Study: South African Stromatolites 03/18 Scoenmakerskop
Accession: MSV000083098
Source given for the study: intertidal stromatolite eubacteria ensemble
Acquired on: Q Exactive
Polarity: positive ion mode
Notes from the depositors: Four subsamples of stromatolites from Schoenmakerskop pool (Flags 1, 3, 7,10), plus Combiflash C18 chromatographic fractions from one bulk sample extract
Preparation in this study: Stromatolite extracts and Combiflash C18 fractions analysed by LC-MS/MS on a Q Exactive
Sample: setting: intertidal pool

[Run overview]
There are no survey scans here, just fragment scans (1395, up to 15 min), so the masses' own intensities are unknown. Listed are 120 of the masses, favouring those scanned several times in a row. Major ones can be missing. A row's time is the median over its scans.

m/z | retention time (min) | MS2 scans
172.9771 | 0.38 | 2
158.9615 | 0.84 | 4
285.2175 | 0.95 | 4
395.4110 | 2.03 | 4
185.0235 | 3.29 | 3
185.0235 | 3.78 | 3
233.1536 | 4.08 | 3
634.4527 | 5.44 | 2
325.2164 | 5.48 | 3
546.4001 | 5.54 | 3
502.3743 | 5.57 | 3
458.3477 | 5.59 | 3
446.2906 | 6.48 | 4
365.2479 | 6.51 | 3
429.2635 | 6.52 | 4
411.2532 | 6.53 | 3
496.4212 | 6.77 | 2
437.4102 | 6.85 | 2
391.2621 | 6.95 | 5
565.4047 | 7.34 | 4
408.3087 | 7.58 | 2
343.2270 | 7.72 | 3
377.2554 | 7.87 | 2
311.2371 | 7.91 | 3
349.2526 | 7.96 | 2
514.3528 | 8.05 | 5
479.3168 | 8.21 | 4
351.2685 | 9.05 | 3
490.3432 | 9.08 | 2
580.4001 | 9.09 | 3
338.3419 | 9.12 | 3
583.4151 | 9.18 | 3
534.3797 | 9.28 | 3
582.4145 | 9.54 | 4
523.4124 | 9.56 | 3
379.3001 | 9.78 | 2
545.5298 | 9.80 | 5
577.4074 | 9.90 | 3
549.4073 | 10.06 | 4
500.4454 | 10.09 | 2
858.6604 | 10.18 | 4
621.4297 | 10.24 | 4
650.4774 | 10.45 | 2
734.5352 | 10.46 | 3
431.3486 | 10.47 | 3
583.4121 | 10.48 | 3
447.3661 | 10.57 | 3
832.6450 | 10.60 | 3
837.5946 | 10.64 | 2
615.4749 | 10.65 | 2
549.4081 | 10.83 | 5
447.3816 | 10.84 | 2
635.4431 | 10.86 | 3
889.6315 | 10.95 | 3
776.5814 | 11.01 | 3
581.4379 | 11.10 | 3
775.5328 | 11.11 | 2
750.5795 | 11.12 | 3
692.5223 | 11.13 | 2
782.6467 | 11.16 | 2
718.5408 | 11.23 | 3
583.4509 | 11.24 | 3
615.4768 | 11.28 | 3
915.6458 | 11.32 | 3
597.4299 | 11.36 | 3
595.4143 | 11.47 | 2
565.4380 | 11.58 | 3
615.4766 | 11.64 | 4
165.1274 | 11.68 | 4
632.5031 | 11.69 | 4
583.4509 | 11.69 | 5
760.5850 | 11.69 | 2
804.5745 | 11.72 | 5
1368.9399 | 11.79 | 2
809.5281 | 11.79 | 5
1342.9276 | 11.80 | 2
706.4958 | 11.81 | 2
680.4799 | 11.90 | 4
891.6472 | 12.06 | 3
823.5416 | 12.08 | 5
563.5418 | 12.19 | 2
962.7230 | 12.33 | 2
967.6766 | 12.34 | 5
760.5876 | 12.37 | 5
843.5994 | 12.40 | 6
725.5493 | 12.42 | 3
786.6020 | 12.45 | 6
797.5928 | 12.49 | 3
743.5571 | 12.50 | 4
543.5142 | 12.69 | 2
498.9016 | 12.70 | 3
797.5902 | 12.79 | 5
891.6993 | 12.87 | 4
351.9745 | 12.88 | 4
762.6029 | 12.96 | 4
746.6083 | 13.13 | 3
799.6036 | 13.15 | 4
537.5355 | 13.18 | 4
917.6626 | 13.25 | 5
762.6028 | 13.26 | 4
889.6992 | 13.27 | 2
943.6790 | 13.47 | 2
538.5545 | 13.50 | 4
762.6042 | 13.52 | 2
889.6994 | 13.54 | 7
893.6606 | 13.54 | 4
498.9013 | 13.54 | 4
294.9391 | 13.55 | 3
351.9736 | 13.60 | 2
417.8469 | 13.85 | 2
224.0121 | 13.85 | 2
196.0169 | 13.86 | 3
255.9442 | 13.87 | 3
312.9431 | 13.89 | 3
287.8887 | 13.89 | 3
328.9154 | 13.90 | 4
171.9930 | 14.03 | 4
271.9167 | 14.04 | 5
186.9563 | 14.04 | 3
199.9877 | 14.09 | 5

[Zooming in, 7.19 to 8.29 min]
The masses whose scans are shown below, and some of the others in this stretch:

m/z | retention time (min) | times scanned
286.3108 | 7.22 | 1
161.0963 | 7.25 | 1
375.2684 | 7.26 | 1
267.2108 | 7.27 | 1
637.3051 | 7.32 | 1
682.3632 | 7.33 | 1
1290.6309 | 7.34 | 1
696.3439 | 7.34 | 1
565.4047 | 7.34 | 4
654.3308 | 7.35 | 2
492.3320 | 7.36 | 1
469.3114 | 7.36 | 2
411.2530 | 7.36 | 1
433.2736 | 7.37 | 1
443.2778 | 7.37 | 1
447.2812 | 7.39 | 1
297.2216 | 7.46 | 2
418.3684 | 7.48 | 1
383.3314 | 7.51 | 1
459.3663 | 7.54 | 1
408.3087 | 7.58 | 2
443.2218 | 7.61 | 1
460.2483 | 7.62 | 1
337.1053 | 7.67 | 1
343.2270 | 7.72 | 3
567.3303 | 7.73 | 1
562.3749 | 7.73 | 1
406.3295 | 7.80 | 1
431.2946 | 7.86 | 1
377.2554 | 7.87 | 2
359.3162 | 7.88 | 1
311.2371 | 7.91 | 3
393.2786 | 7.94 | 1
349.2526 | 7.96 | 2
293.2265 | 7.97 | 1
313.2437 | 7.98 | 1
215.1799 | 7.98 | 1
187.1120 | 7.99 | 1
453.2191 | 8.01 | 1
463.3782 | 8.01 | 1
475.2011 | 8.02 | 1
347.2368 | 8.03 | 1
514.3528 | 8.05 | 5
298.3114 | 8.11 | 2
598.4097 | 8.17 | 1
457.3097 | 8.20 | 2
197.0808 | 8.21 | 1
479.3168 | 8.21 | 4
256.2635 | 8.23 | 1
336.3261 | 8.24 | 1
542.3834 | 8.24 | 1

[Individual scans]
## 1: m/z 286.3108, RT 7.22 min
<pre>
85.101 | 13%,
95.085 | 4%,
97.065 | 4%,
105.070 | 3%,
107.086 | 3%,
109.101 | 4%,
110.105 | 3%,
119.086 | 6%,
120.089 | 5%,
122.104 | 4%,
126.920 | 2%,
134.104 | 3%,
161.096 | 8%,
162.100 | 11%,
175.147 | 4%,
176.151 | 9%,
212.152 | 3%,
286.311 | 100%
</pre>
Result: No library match. No confident formula. By mass alone: 85.101 C6H13+.

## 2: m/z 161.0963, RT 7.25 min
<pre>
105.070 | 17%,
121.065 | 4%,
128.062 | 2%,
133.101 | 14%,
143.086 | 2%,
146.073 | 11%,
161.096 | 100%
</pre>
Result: Ion formula C11H13O+; adduct and structure open. Confidence 1.00.
Peak formulas, by exact mass: m/z 161.096 precursor; m/z 146.073 C10H10O+•; m/z 143.086 C11H11+ (loss of H2O); m/z 128.062 C10H8+•; m/z 121.065 C8H9O+ (loss of C3H4); m/z 105.070 C8H9+ (loss of C3H4O)

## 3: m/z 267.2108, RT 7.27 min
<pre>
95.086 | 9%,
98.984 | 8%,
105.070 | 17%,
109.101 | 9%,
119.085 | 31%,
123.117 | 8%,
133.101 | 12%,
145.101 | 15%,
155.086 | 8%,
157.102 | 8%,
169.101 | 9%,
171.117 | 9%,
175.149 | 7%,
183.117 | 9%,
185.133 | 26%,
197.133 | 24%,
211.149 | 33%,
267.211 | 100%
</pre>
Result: Ion formula C20H27+; adduct and structure open. Confidence 1.00.
Peak formulas, by exact mass: m/z 267.211 precursor; m/z 211.149 C16H19+ (loss of C4H8); m/z 197.133 C15H17+ (loss of C5H10); m/z 185.133 C14H17+ (loss of C6H10); m/z 183.117 C14H15+ (loss of C6H12); m/z 175.149 C13H19+ (loss of C7H8); m/z 171.117 C13H15+ (loss of C7H12); m/z 169.101 C13H13+ (loss of C7H14); m/z 157.102 C12H13+; m/z 155.086 C12H11+; m/z 145.101 C11H13+; m/z 123.117 C9H15+; m/z 119.085 C9H11+; m/z 109.101 C8H13+; m/z 105.070 C8H9+; m/z 95.086 C7H11+

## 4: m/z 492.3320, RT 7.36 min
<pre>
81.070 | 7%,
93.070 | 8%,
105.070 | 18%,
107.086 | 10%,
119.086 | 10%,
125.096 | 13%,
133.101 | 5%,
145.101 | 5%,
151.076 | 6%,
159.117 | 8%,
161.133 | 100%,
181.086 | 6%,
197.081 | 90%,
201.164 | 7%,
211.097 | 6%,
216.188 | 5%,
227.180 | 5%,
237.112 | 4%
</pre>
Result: Best ion formula, uncertain: C28H46NO6+. Confidence 0.62.
Peak formulas, by exact mass: m/z 237.112 C13H17O4+; m/z 227.180 C17H23+; m/z 211.097 C11H15O4+; m/z 201.164 C15H21+; m/z 197.081 C10H13O4+; m/z 181.086 C10H13O3+; m/z 161.133 C12H17+; m/z 159.117 C12H15+; m/z 151.076 C9H11O2+; m/z 145.101 C11H13+; m/z 125.096 C8H13O+; m/z 119.086 C9H11+; m/z 107.086 C8H11+; m/z 105.070 C8H9+; m/z 93.070 C7H9+; m/z 81.070 C6H9+

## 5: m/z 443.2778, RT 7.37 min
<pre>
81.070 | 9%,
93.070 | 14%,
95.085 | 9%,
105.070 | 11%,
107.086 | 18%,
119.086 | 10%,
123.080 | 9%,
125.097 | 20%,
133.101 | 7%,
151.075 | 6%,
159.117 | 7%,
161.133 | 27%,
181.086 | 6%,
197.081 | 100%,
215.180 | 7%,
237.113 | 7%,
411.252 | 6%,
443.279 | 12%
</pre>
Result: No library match. Tentative formulas, best first: C27H39O5+ 0.38. By mass alone: 161.133 C12H17+, 159.117 C12H15+, 125.097 C8H13O+, 123.080 C8H11O+, 119.086 C9H11+, 107.086 C8H11+, 105.070 C8H9+, 95.085 C7H11+, 93.070 C7H9+, 81.070 C6H9+.

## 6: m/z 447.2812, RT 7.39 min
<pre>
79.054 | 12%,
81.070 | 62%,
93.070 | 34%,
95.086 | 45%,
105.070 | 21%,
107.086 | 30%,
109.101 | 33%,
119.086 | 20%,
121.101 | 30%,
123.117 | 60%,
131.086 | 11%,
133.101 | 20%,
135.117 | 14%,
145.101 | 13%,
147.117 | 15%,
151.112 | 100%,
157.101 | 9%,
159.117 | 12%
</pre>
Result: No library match. Tentative formulas, best first: C20H39N4O7+ 0.39. By mass alone: 159.117 C12H15+, 157.101 C12H13+, 151.112 C10H15O+, 147.117 C11H15+, 145.101 C11H13+, 135.117 C10H15+, 131.086 C10H11+, 123.117 C9H15+, 119.086 C9H11+, 109.101 C8H13+, 107.086 C8H11+, 105.070 C8H9+, 95.086 C7H11+, 93.070 C7H9+, 81.070 C6H9+, 79.054 C6H7+.

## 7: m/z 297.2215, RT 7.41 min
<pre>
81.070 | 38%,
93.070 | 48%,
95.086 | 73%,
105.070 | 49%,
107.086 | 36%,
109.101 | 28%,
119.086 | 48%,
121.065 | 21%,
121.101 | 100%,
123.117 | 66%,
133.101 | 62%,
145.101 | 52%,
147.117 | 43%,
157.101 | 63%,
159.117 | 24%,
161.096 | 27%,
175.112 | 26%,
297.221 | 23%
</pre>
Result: Ion formula C21H29O+; adduct and structure open. Confidence 0.99.
Peak formulas, by exact mass: m/z 297.221 precursor; m/z 175.112 C12H15O+; m/z 161.096 C11H13O+; m/z 159.117 C12H15+; m/z 157.101 C12H13+; m/z 147.117 C11H15+; m/z 145.101 C11H13+; m/z 123.117 C9H15+; m/z 121.065 C8H9O+; m/z 119.086 C9H11+; m/z 109.101 C8H13+; m/z 107.086 C8H11+; m/z 105.070 C8H9+; m/z 95.086 C7H11+; m/z 93.070 C7H9+; m/z 81.070 C6H9+

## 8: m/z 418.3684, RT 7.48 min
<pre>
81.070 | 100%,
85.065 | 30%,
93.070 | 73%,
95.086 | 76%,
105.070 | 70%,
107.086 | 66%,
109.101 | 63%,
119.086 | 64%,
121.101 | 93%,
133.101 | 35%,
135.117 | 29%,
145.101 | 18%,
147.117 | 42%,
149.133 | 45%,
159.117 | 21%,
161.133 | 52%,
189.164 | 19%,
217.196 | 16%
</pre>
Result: Ion formula C27H48NO2+; adduct and structure open. Confidence 0.99.
Peak formulas, by exact mass: m/z 217.196 C16H25+; m/z 189.164 C14H21+; m/z 161.133 C12H17+; m/z 159.117 C12H15+; m/z 149.133 C11H17+; m/z 147.117 C11H15+; m/z 145.101 C11H13+; m/z 135.117 C10H15+; m/z 119.086 C9H11+; m/z 109.101 C8H13+; m/z 107.086 C8H11+; m/z 105.070 C8H9+; m/z 95.086 C7H11+; m/z 93.070 C7H9+; m/z 85.065 C5H9O+; m/z 81.070 C6H9+

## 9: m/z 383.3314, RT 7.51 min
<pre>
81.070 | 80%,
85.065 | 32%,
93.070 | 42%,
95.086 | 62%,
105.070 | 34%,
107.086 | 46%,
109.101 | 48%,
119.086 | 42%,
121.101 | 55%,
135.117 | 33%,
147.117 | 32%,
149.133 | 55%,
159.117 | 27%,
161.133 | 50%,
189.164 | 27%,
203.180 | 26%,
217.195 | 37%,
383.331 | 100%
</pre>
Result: Ion formula C27H43O+; adduct and structure open. Confidence 0.99.
Peak formulas, by exact mass: m/z 383.331 precursor; m/z 217.195 C16H25+; m/z 203.180 C15H23+; m/z 189.164 C14H21+; m/z 161.133 C12H17+; m/z 159.117 C12H15+; m/z 149.133 C11H17+; m/z 147.117 C11H15+; m/z 135.117 C10H15+; m/z 119.086 C9H11+; m/z 109.101 C8H13+; m/z 107.086 C8H11+; m/z 105.070 C8H9+; m/z 95.086 C7H11+; m/z 93.070 C7H9+; m/z 85.065 C5H9O+; m/z 81.070 C6H9+

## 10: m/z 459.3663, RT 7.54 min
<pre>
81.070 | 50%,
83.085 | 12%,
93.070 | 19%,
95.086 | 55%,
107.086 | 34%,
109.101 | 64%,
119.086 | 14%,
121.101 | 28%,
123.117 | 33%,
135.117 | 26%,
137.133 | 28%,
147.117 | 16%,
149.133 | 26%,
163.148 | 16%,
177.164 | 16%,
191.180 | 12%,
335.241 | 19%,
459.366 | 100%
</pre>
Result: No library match. Tentative formulas, best first: C30H51OS+ 0.85. If C30H51OS+: fragment formulas: 335.241 C21H35OS+, 191.180 C14H23+, 177.164 C13H21+, 163.148 C12H19+, 149.133 C11H17+, 147.117 C11H15+, 137.133 C10H17+, 135.117 C10H15+, 123.117 C9H15+, 119.086 C9H11+, 109.101 C8H13+, 107.086 C8H11+, 95.086 C7H11+, 93.070 C7H9+, 83.085 C6H11+, 81.070 C6H9+.

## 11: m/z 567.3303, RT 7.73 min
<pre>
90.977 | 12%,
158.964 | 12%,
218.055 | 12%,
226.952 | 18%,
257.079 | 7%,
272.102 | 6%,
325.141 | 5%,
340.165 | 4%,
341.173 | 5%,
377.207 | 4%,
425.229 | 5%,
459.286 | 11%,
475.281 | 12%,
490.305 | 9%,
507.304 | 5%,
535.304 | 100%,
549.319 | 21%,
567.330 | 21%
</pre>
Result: Best ion formula, uncertain: C32H48NaO7+. Confidence 0.81.
Peak formulas, by exact mass: m/z 567.330 precursor; m/z 549.319 C32H46NaO6+ (loss of H2O); m/z 535.304 C31H44NaO6+ (loss of CH4O); m/z 475.281 C29H40NaO4+ (loss of C3H8O3); m/z 459.286 C29H40NaO3+; m/z 425.229 C24H34NaO5+; m/z 377.207 C23H30NaO3+; m/z 341.173 C19H26NaO4+; m/z 325.141 C18H22NaO4+; m/z 257.079 C13H14NaO4+; m/z 218.055 C10H11NaO4+•

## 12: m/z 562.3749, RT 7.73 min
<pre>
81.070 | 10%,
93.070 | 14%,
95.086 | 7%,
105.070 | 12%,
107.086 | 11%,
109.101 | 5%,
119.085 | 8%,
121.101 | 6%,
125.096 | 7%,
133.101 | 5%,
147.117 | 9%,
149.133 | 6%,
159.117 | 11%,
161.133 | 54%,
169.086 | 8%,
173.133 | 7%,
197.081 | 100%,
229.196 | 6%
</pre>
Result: Best ion formula, uncertain: C32H52NO7+. Confidence 0.61.
Peak formulas, by exact mass: m/z 197.081 C10H13O4+; m/z 173.133 C13H17+; m/z 169.086 C9H13O3+; m/z 161.133 C12H17+; m/z 159.117 C12H15+; m/z 149.133 C11H17+; m/z 147.117 C11H15+; m/z 125.096 C8H13O+; m/z 119.085 C9H11+; m/z 109.101 C8H13+; m/z 107.086 C8H11+; m/z 105.070 C8H9+; m/z 95.086 C7H11+; m/z 93.070 C7H9+; m/z 81.070 C6H9+

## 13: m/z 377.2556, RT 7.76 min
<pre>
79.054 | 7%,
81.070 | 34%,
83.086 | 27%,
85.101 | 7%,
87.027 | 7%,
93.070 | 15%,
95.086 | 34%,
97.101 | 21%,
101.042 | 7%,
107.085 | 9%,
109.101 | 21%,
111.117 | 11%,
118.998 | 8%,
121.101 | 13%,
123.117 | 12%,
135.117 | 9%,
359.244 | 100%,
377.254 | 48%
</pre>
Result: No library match. Tentative formulas, best first: C20H41O2S2+ 0.60; C20H33N4O3+ 0.10. If right, neutral C20H40O2S2, [M+H]+. If C20H41O2S2+: peaks explained: 359.244 C20H39OS2+, 135.117 C10H15+, 123.117 C9H15+, 118.998 C4H7S2+, 111.117 C8H15+, 109.101 C8H13+, 107.085 C8H11+, 101.042 C5H9S+, 97.101 C7H13+, 95.086 C7H11+, 93.070 C7H9+, 87.027 C4H7S+, 85.101 C6H13+, 83.086 C6H11+, 81.070 C6H9+, 79.054 C6H7+. Losses from the precursor: H2O to 359.244.

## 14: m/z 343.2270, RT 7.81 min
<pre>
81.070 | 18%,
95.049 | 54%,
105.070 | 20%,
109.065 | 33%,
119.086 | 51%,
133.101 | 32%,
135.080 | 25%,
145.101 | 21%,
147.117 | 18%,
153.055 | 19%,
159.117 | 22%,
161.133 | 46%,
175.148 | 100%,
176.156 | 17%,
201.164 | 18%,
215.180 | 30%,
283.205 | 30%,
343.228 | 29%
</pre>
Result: Ion formula C22H31O3+; adduct and structure open. Confidence 1.00.
Peak formulas, by exact mass: m/z 343.228 precursor; m/z 283.205 C20H27O+ (loss of C2H4O2); m/z 215.180 C16H23+; m/z 201.164 C15H21+; m/z 176.156 C13H20+•; m/z 175.148 C13H19+; m/z 161.133 C12H17+; m/z 159.117 C12H15+; m/z 153.055 C8H9O3+; m/z 147.117 C11H15+; m/z 145.101 C11H13+; m/z 135.080 C9H11O+; m/z 119.086 C9H11+; m/z 109.065 C7H9O+; m/z 105.070 C8H9+; m/z 95.049 C6H7O+; m/z 81.070 C6H9+

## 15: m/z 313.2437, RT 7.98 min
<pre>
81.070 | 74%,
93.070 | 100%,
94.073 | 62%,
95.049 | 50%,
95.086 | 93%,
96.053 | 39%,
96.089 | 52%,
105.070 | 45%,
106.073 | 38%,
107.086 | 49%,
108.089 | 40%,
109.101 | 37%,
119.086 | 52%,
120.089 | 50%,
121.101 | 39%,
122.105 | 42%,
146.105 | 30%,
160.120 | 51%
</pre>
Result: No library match. No confident formula. By mass alone: 109.101 C8H13+, 107.086 C8H11+, 105.070 C8H9+, 95.086 C7H11+, 95.049 C6H7O+, 93.070 C7H9+, 81.070 C6H9+.

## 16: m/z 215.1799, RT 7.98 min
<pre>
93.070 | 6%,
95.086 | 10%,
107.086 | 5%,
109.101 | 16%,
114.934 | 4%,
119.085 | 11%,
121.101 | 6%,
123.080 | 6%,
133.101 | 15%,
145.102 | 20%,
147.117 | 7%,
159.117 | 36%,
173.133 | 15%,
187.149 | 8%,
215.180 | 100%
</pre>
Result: Ion formula C16H23+; adduct and structure open. Confidence 1.00.
Peak formulas, by exact mass: m/z 215.180 precursor; m/z 187.149 C14H19+ (loss of C2H4); m/z 173.133 C13H17+ (loss of C3H6); m/z 159.117 C12H15+ (loss of C4H8); m/z 147.117 C11H15+ (loss of C5H8); m/z 145.102 C11H13+ (loss of C5H10); m/z 119.085 C9H11+ (loss of C7H12); m/z 109.101 C8H13+; m/z 107.086 C8H11+; m/z 95.086 C7H11+; m/z 93.070 C7H9+

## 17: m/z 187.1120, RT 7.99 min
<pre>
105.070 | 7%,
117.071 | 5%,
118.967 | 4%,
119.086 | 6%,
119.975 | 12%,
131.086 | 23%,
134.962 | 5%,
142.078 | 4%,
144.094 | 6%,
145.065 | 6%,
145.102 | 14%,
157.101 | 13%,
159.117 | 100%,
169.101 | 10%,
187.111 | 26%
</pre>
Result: Ion formula C13H15O+; adduct and structure open. Confidence 0.99.
Peak formulas, by exact mass: m/z 187.111 precursor; m/z 169.101 C13H13+ (loss of H2O); m/z 159.117 C12H15+ (loss of CO); m/z 157.101 C12H13+ (loss of CH2O); m/z 145.102 C11H13+ (loss of C2H2O); m/z 145.065 C10H9O+ (loss of C3H6); m/z 131.086 C10H11+ (loss of C3H4O); m/z 119.086 C9H11+ (loss of C4H4O); m/z 117.071 C9H9+ (loss of C4H6O); m/z 105.070 C8H9+ (loss of C5H6O)

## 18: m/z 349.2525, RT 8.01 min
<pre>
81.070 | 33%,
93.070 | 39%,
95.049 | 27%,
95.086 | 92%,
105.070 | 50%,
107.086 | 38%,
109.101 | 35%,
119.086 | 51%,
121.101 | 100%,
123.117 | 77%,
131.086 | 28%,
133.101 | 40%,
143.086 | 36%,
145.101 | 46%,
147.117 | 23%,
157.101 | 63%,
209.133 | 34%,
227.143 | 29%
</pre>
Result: Ion formula C25H33O+; adduct and structure open. Confidence 0.91.
Chance of each structure: 9% CC(C=O)=CC=CC=C(C)C=CC=C(C)C=CC1C(C)=CC(O)CC1(C)C as [M+H-H2O]+; 4% CC(C=O)=CC=CC=C(C)C=CC=C(C)C=CC1C(C)=CC=CC1(C)C as [M+H]+ (in silico); 3% CC(C)=CC=CC(C)=CC=CC(C)=CC=CC=C(C)C=CC=C(C)C=O as [M+H]+ (in silico); 84% other
Peak formulas, by exact mass: m/z 227.143 C16H19O+; m/z 209.133 C16H17+; m/z 157.101 C12H13+; m/z 147.117 C11H15+; m/z 145.101 C11H13+; m/z 143.086 C11H11+; m/z 131.086 C10H11+; m/z 123.117 C9H15+; m/z 119.086 C9H11+; m/z 109.101 C8H13+; m/z 107.086 C8H11+; m/z 105.070 C8H9+; m/z 95.086 C7H11+; m/z 95.049 C6H7O+; m/z 93.070 C7H9+; m/z 81.070 C6H9+

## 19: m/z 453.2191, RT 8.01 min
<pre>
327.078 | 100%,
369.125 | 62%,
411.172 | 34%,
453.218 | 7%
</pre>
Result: Likely formula C27H33O4P ([M+H]+, ion C27H34O4P+). Confidence 0.99.
Chance of each structure for C27H33O4P [M+H]+: 23% Tris(4-isopropylphenyl) phosphate, CC(C)c1ccc(OP(=O)(Oc2ccc(C(C)C)cc2)Oc2ccc(C(C)C)cc2)cc1; 11% Tris(2-isopropylphenyl) phosphate, CC(C)c1ccccc1OP(=O)(Oc1ccccc1C(C)C)Oc1ccccc1C(C)C; 66% other
Peak formulas, by exact mass: m/z 453.218 precursor; m/z 411.172 C24H28O4P+ (loss of C3H6); m/z 369.125 C21H22O4P+ (loss of C6H12); m/z 327.078 C18H16O4P+

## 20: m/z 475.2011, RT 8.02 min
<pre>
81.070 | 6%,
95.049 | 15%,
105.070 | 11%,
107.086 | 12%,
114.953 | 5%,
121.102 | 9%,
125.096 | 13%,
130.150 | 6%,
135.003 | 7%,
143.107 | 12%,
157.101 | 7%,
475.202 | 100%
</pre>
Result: Appears at about the same time as scan 19, and together they fit one molecule, C27H33O4P, as [M+H]+ there and [M+Na]+ here. That would make the ion C27H33NaO4P+.
Peak formulas, by exact mass: m/z 475.202 precursor; m/z 157.101 C12H13+; m/z 125.096 C8H13O+; m/z 107.086 C8H11+; m/z 105.070 C8H9+; m/z 95.049 C6H7O+; m/z 81.070 C6H9+

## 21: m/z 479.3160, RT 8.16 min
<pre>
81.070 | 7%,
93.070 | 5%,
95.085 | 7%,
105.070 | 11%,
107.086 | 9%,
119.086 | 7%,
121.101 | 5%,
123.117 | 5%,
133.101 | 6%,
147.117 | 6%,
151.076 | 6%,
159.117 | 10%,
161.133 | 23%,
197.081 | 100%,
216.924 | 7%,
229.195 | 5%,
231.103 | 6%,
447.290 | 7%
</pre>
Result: Best ion formula, uncertain: C31H43O4+. Another ion of the same compound would help confirm this. Confidence 0.68.
Peak formulas, by exact mass: m/z 447.290 C30H39O3+ (loss of CH4O); m/z 231.103 C14H15O3+; m/z 229.195 C17H25+; m/z 197.081 C10H13O4+; m/z 161.133 C12H17+; m/z 159.117 C12H15+; m/z 151.076 C9H11O2+; m/z 147.117 C11H15+; m/z 123.117 C9H15+; m/z 119.086 C9H11+; m/z 107.086 C8H11+; m/z 105.070 C8H9+; m/z 95.085 C7H11+; m/z 93.070 C7H9+; m/z 81.070 C6H9+

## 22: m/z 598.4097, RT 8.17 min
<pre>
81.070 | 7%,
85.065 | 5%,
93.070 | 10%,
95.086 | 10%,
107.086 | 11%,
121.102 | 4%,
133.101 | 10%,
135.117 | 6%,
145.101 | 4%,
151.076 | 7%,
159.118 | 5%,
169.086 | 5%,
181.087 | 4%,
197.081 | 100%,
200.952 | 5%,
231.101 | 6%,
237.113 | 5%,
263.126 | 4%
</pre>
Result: Likely formula C36H52O6 ([M+NH4]+, ion C36H56NO6+). Confidence 0.84.
Peak formulas, by exact mass: m/z 237.113 C13H17O4+; m/z 231.101 C14H15O3+; m/z 197.081 C10H13O4+; m/z 181.087 C10H13O3+; m/z 169.086 C9H13O3+; m/z 159.118 C12H15+; m/z 151.076 C9H11O2+; m/z 145.101 C11H13+; m/z 135.117 C10H15+; m/z 107.086 C8H11+; m/z 95.086 C7H11+; m/z 93.070 C7H9+; m/z 85.065 C5H9O+; m/z 81.070 C6H9+

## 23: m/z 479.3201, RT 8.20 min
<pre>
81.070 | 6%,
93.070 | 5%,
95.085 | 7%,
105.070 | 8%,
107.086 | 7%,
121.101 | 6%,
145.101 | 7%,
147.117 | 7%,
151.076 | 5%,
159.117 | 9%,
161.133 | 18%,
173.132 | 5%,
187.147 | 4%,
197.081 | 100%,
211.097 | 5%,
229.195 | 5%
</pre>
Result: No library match. Tentative formulas, best first: C24H47O9+ 0.60; C28H47O4S+ 0.32. If right, neutral C24H46O9, [M+H]+. If C24H47O9+: assigned ions: 229.195 C17H25+, 211.097 C11H15O4+, 197.081 C10H13O4+, 173.132 C13H17+, 161.133 C12H17+, 159.117 C12H15+, 151.076 C9H11O2+, 147.117 C11H15+, 145.101 C11H13+, 107.086 C8H11+, 105.070 C8H9+, 95.085 C7H11+, 93.070 C7H9+, 81.070 C6H9+.

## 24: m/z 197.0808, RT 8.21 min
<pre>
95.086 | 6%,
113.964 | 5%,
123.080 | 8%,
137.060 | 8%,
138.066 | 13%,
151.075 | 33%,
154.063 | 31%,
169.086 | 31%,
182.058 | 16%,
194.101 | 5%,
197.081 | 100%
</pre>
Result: Ion formula C10H13O4+; adduct and structure open. Confidence 1.00.
Peak formulas, by exact mass: m/z 197.081 precursor; m/z 182.058 C9H10O4+•; m/z 169.086 C9H13O3+ (loss of CO); m/z 154.063 C8H10O3+•; m/z 151.075 C9H11O2+ (loss of CH2O2); m/z 137.060 C8H9O2+ (loss of C2H4O2); m/z 123.080 C8H11O+ (loss of C2H2O3); m/z 95.086 C7H11+

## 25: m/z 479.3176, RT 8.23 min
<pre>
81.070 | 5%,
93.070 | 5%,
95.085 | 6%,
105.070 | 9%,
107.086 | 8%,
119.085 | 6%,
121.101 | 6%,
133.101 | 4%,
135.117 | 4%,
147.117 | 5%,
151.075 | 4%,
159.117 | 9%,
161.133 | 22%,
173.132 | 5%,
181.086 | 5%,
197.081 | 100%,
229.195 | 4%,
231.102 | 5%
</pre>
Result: Best ion formula, uncertain: C31H43O4+. Another ion of the same compound would help confirm this. Confidence 0.55.
Peak formulas, by exact mass: m/z 231.102 C14H15O3+; m/z 229.195 C17H25+; m/z 197.081 C10H13O4+; m/z 181.086 C10H13O3+; m/z 173.132 C13H17+; m/z 161.133 C12H17+; m/z 159.117 C12H15+; m/z 151.075 C9H11O2+; m/z 147.117 C11H15+; m/z 135.117 C10H15+; m/z 119.085 C9H11+; m/z 107.086 C8H11+; m/z 105.070 C8H9+; m/z 95.085 C7H11+; m/z 93.070 C7H9+; m/z 81.070 C6H9+

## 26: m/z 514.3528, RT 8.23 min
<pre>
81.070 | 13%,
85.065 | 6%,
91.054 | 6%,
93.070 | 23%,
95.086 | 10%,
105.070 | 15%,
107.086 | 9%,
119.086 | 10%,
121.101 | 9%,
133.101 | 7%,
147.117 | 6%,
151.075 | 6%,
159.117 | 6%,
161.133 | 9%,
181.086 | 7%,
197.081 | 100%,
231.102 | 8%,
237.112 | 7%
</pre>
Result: Best ion formula, uncertain: C31H48NO5+. Confidence 0.77.
Peak formulas, by exact mass: m/z 237.112 C13H17O4+; m/z 231.102 C14H15O3+; m/z 197.081 C10H13O4+; m/z 181.086 C10H13O3+; m/z 161.133 C12H17+; m/z 159.117 C12H15+; m/z 151.075 C9H11O2+; m/z 147.117 C11H15+; m/z 119.086 C9H11+; m/z 107.086 C8H11+; m/z 105.070 C8H9+; m/z 95.086 C7H11+; m/z 93.070 C7H9+; m/z 91.054 C7H7+; m/z 85.065 C5H9O+; m/z 81.070 C6H9+

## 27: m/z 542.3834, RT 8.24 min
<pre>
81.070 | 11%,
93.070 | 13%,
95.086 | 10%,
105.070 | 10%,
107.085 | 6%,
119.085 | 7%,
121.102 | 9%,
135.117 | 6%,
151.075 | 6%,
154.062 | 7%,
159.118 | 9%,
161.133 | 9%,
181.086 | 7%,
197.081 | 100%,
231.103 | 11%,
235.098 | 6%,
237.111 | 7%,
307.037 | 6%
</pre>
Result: Best ion formula, uncertain: C33H52NO5+. Confidence 0.82.
Peak formulas, by exact mass: m/z 197.081 C10H13O4+; m/z 181.086 C10H13O3+; m/z 161.133 C12H17+; m/z 159.118 C12H15+; m/z 151.075 C9H11O2+; m/z 135.117 C10H15+; m/z 119.085 C9H11+; m/z 107.085 C8H11+; m/z 105.070 C8H9+; m/z 95.086 C7H11+; m/z 93.070 C7H9+; m/z 81.070 C6H9+

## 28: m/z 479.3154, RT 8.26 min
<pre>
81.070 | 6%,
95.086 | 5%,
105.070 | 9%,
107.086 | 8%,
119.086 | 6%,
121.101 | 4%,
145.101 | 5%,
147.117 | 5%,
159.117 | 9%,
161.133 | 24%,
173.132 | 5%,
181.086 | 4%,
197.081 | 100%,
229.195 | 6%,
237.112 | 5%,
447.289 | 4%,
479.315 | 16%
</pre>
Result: Level 4: C31H43O4+.
Peak formulas, by exact mass: m/z 479.315 precursor; m/z 447.289 C30H39O3+ (loss of CH4O); m/z 237.112 C13H17O4+; m/z 229.195 C17H25+; m/z 197.081 C10H13O4+; m/z 181.086 C10H13O3+; m/z 173.132 C13H17+; m/z 161.133 C12H17+; m/z 159.117 C12H15+; m/z 147.117 C11H15+; m/z 145.101 C11H13+; m/z 119.086 C9H11+; m/z 107.086 C8H11+; m/z 105.070 C8H9+; m/z 95.086 C7H11+; m/z 81.070 C6H9+

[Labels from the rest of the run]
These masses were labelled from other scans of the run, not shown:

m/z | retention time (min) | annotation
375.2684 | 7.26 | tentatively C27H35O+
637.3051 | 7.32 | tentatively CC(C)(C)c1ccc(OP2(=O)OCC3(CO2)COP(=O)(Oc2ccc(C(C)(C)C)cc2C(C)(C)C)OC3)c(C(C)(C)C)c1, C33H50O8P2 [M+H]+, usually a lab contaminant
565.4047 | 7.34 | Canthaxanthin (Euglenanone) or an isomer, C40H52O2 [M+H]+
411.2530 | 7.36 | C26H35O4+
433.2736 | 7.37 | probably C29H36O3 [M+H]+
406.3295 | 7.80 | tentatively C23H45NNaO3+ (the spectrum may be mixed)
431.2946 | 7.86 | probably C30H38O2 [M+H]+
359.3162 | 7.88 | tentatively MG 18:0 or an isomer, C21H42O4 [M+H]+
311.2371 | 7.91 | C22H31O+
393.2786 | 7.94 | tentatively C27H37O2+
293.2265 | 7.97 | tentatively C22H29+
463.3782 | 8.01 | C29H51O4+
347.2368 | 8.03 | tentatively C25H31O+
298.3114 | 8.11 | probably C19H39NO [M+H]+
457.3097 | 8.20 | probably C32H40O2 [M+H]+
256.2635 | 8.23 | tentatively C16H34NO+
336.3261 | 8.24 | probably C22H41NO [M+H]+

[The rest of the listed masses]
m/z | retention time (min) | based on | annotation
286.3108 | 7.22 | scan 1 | unknown
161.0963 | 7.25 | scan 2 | C11H13O+
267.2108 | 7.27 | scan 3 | C20H27+
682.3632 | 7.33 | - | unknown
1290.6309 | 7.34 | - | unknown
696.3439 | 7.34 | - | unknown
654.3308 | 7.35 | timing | probably [M+NH4]+ of the molecule that gives 637.3051 (C33H50O8P2), usually a lab contaminant
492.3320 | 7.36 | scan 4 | tentatively C28H46NO6+
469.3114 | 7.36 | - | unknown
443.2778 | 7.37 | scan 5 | unknown
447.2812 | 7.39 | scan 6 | unknown
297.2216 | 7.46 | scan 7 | C21H29O+
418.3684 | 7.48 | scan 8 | C27H48NO2+
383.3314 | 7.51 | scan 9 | C27H43O+
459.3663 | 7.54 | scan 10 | unknown
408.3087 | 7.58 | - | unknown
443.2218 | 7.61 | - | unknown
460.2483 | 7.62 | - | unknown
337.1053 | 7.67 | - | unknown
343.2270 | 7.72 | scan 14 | C22H31O3+
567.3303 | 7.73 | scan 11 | tentatively C32H48NaO7+
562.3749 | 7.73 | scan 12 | tentatively C32H52NO7+
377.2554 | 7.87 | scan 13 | unknown
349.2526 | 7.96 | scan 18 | C25H33O+
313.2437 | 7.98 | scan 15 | unknown
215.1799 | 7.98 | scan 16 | C16H23+
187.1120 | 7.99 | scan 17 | C13H15O+
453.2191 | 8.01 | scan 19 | probably C27H33O4P [M+H]+
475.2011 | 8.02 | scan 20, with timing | probably [M+Na]+ of the molecule that gives 453.2191 (C27H33O4P)
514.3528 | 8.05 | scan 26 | tentatively C31H48NO5+
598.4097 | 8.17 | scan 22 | probably C36H52O6 [M+NH4]+
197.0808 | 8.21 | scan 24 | C10H13O4+
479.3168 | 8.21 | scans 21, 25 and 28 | tentatively C31H43O4+
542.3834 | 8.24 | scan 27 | tentatively C33H52NO5+

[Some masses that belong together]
- At 7.32 min, 2 masses probably come from one molecule, tentatively CC(C)(C)c1ccc(OP2(=O)OCC3(CO2)COP(=O)(Oc2ccc(C(C)(C)C)cc2C(C)(C)C)OC3)c(C(C)(C)C)c1 (C33H50O8P2), usually a lab contaminant: 637.3051 [M+H]+ and 654.3308 [M+NH4]+.
- At 8.01 min, 2 masses probably come from one molecule, C27H33O4P: 453.2191 [M+H]+ and 475.2011 [M+Na]+.